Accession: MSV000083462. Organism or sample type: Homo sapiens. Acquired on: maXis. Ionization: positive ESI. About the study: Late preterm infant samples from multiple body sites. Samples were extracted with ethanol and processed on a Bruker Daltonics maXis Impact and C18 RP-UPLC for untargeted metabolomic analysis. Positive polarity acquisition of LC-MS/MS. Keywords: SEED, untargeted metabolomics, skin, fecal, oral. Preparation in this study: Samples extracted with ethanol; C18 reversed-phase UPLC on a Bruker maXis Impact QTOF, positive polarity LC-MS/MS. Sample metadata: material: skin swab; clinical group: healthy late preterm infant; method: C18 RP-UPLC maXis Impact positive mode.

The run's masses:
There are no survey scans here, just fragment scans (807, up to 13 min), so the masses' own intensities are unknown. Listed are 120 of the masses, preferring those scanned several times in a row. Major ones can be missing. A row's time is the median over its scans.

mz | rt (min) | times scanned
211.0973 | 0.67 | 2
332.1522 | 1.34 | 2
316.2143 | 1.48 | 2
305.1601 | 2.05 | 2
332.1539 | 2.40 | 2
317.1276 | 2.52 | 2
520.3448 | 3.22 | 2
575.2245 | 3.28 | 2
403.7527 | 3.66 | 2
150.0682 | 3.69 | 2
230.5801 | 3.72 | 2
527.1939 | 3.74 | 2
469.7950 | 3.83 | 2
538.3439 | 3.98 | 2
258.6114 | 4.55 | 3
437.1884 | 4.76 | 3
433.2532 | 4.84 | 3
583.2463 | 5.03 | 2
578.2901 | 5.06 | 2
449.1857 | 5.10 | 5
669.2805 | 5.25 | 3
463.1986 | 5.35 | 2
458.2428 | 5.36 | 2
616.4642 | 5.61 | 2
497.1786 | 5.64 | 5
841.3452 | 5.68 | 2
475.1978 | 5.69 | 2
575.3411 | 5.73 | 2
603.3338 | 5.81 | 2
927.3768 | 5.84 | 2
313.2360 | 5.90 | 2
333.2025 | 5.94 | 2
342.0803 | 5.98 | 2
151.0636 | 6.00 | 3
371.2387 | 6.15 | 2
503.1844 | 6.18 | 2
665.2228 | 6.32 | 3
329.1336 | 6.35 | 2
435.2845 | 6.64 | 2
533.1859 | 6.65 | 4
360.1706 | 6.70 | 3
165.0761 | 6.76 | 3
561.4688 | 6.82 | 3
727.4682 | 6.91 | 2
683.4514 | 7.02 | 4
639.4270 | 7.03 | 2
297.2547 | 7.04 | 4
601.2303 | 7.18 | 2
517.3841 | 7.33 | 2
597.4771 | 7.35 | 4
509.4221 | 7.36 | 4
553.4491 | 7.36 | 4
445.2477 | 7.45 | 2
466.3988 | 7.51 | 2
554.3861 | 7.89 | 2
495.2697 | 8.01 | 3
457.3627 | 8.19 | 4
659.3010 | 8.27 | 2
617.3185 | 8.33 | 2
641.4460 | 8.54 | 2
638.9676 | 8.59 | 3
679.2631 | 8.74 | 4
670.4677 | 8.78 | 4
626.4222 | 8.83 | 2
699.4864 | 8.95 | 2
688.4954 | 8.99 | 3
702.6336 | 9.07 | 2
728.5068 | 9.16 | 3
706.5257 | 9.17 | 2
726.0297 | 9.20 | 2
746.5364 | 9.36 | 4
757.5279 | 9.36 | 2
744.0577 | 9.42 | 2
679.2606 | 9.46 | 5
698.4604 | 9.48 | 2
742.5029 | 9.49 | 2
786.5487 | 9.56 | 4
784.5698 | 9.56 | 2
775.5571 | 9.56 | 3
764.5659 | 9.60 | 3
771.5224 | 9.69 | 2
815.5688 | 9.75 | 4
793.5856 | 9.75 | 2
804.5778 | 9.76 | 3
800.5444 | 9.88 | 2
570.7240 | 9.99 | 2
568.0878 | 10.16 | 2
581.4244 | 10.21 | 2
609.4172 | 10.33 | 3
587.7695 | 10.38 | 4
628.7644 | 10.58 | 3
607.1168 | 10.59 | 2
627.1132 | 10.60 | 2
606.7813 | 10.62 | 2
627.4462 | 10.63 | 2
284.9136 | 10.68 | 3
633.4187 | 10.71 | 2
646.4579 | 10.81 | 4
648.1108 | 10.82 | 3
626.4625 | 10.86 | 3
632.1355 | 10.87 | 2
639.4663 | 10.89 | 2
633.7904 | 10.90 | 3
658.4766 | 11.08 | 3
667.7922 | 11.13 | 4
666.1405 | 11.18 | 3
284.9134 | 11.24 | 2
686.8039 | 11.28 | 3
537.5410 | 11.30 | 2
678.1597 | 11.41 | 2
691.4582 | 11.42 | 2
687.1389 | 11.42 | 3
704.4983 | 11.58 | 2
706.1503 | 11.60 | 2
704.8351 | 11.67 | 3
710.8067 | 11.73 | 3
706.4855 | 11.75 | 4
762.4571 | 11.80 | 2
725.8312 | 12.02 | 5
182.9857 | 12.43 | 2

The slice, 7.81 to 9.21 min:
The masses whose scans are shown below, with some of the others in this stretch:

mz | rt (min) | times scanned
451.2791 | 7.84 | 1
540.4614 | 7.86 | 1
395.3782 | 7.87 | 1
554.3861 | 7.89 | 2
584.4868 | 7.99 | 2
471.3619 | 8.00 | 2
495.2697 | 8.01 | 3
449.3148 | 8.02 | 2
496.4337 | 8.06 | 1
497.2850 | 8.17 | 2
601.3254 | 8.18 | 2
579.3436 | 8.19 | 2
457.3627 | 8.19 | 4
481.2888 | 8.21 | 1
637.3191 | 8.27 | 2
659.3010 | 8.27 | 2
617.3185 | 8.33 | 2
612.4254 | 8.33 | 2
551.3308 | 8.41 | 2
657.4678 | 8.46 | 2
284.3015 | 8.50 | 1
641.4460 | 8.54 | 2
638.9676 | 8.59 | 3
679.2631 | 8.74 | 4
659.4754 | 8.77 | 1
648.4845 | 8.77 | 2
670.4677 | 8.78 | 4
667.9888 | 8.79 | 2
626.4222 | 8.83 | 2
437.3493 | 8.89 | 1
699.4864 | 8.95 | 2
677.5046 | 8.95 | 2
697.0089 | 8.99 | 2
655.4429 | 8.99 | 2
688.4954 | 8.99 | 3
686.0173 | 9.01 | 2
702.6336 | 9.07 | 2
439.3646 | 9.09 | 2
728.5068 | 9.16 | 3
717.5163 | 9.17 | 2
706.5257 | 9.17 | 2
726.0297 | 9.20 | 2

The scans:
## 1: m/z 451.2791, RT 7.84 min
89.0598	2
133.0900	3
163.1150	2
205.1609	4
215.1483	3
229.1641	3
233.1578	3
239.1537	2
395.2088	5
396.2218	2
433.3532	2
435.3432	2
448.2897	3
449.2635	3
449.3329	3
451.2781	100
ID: Best ion formula, uncertain: C27H40NaO4+. Another ion of the same compound would help confirm this.

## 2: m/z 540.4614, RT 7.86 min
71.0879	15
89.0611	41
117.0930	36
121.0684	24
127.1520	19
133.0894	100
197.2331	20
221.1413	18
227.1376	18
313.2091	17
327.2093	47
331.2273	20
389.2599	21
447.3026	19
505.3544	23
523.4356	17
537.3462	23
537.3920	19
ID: Best ion formula, uncertain: C32H62NO5+. Some main peaks are unassigned, so the spectrum may be mixed.

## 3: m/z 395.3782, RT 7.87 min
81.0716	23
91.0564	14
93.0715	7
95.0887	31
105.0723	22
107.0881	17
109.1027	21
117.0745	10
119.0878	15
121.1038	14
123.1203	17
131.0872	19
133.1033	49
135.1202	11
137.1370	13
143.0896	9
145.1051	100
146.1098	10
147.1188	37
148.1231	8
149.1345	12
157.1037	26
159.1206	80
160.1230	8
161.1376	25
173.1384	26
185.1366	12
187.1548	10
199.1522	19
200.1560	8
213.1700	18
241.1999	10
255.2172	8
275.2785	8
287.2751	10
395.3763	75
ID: Fragments with one fitting formula: 149.1345 C11H17+, 109.1027 C8H13+, 93.0715 C7H9+, 81.0716 C6H9+.

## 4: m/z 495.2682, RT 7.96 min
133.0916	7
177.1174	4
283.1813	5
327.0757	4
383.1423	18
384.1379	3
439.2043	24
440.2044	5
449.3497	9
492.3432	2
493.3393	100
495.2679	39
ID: Ion formula C30H40O4P+; adduct and structure open. A better scan would help confirm this.

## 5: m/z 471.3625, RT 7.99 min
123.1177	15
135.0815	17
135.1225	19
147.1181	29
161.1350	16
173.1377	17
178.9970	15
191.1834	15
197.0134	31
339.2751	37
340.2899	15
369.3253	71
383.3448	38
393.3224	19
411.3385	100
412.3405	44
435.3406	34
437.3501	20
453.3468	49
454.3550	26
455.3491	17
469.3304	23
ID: Best ion formula, uncertain: C29H47N2O3+. A better scan would help confirm this. Estimated probability 0.73.
Peaks: 123.1177: C9H15+; 135.0815: C9H11O+; 147.1181: C11H15+; 369.3253: C25H41N2+; 383.3448: C26H43N2+ (loss of C3H4O3); 411.3385: C27H43N2O+ (loss of C2H4O2); 435.3406: C29H43N2O+ (loss of 2 H2O); 453.3468: C29H45N2O2+ (loss of H2O)

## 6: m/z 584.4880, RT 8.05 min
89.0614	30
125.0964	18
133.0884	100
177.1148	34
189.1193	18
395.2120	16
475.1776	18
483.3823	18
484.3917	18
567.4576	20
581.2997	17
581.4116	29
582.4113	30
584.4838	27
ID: Mass differences fit NH3 to 567.4576. Fragments with one fitting formula: 89.0614 C4H9O2+.

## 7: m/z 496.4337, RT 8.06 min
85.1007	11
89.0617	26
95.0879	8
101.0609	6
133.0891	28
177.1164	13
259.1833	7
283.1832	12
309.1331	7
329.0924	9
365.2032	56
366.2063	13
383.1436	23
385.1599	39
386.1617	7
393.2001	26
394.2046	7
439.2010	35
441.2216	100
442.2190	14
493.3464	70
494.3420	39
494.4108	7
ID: Fragments with one fitting formula: 89.0617 C4H9O2+, 85.1007 C6H13+.

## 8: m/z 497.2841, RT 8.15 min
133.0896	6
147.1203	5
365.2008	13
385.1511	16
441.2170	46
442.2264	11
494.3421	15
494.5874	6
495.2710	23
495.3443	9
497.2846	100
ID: Ion C28H43NaO4P+, likely [M+Na]+ of C28H43O4P; structure open. Another ion of the same compound would help confirm this. Estimated probability 0.87.
Peaks: 385.1511: C20H27NaO4P+; 441.2170: C24H35NaO4P+ (loss of C4H8); 497.2846: precursor

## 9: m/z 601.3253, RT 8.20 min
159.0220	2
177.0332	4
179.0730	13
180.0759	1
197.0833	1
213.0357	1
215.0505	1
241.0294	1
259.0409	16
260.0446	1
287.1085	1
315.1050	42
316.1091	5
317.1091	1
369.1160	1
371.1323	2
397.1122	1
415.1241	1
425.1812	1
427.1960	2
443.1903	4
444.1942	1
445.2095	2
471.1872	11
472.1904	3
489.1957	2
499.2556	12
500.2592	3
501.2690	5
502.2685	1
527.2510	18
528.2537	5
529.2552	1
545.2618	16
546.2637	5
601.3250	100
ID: Ranked ion formulas (unconfirmed): C30H49O12+ 0.22. Mass differences fit C4H8 to 545.2618.

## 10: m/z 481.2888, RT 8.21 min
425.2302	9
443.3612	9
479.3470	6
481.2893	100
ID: Best ion formula, uncertain: C32H37N2O2+. A better scan would help confirm this.

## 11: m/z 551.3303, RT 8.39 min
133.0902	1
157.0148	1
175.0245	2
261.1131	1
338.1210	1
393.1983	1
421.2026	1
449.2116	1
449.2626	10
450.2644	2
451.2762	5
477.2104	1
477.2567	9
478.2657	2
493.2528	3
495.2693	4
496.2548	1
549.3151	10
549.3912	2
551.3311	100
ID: Best ion formula, uncertain: C33H44FN2O4+. A better scan would help confirm this. Estimated probability 0.73.
Possible structures for C33H43FN2O4 [M+H]+ (probability): 0.27 Cc1nc2c(cc(C3CCC(C)(C)CC3)n2C)c(-c2cc(F)c3c(c2C)CCCO3)c1C(OC(C)(C)C)C(=O)O; 0.73 something else
Peaks: 261.1131: C15H17O4+; 338.1210: C20H17FNO3+; 393.1983: C24H26FN2O2+; 449.2116: C28H30FO4+; 477.2567: C29H34FN2O3+ (loss of C4H10O); 493.2528: C29H34FN2O4+ (loss of C4H10); 495.2693: C29H36FN2O4+ (loss of C4H8); 551.3311: precursor

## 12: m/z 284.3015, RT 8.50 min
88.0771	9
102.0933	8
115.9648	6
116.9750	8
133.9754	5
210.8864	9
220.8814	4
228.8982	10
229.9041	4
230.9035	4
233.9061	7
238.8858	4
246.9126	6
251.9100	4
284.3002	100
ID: Reads as inorganic or metal-containing ion. Estimated probability 0.80.

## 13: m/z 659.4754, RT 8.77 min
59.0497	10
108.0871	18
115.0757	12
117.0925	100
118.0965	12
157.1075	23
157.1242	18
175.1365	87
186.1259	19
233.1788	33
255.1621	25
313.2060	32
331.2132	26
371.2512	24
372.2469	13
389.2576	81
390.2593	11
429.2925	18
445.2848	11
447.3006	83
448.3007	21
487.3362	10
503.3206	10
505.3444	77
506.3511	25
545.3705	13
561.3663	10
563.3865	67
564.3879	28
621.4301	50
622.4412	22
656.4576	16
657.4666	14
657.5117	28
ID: Fragments with one fitting formula: 157.1242 C9H17O2+, 59.0497 C3H7O+.

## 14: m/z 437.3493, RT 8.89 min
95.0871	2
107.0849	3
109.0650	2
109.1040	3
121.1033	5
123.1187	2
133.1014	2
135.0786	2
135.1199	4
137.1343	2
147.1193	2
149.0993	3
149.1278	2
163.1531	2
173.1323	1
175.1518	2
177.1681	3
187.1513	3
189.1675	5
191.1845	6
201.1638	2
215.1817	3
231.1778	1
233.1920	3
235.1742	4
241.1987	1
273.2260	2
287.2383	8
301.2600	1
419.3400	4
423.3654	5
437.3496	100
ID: Mass differences fit H2O to 419.3400. Fragments with one fitting formula: 137.1343 C10H17+, 123.1187 C9H15+, 121.1033 C9H13+, 95.0871 C7H11+.

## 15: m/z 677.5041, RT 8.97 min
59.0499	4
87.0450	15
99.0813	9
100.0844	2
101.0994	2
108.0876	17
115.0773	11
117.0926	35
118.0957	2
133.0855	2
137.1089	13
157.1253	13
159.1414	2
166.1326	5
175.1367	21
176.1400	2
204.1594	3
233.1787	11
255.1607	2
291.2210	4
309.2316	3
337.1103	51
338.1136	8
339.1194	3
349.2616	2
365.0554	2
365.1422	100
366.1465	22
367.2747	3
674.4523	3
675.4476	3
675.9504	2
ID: Best ion formula, uncertain: C37H70N2NaO7+. A better scan would help confirm this.

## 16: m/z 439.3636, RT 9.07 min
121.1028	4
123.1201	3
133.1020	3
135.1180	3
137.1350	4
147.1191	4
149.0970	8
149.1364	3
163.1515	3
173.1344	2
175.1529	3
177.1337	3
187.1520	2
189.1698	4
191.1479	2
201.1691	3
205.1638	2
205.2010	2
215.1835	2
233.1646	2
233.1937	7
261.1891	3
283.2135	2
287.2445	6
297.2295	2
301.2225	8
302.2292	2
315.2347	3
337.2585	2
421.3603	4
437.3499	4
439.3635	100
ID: Fragments with one fitting formula: 135.1180 C10H15+, 121.1028 C9H13+.

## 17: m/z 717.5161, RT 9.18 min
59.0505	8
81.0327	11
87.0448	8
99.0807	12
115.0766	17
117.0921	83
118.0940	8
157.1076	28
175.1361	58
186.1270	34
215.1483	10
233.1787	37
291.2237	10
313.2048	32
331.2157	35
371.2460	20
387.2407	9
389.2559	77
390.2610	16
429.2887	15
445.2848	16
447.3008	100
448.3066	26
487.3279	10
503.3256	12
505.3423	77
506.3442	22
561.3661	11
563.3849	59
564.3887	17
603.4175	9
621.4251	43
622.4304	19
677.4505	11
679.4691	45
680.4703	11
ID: Fragments with one fitting formula: 87.0448 C4H7O2+, 59.0505 C3H7O+.

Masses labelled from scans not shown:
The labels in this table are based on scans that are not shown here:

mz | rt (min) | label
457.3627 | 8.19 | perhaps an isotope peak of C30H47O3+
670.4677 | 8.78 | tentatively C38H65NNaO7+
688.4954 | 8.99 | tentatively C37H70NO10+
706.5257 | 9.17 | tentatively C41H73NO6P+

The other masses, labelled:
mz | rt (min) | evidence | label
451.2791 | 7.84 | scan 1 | tentatively C27H40NaO4+
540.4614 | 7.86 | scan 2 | tentatively C32H62NO5+ (the spectrum may be mixed)
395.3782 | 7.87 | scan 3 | not assigned
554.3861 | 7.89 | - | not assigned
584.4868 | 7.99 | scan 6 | not assigned
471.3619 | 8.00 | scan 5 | tentatively C29H47N2O3+
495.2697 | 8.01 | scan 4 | probably C30H40O4P+
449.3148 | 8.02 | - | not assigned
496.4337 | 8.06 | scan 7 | not assigned
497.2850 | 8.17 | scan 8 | probably C28H43O4P [M+Na]+
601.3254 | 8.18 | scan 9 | not assigned
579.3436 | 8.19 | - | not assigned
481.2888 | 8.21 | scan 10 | tentatively C32H37N2O2+
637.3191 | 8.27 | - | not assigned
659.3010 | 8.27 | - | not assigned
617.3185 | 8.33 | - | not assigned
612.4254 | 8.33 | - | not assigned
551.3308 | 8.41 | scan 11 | tentatively C33H44FN2O4+
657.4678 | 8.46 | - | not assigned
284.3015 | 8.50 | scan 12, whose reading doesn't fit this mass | not assigned
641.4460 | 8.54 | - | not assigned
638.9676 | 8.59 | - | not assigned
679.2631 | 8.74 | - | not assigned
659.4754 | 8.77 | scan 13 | not assigned
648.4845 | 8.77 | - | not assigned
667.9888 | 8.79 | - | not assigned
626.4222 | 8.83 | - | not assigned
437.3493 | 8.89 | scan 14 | not assigned
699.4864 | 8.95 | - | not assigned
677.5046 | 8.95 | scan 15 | tentatively C37H70N2NaO7+
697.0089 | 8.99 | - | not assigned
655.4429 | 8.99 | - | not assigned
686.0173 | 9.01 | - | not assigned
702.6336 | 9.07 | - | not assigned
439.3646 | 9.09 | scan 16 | not assigned
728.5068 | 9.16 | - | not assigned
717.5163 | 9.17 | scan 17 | not assigned
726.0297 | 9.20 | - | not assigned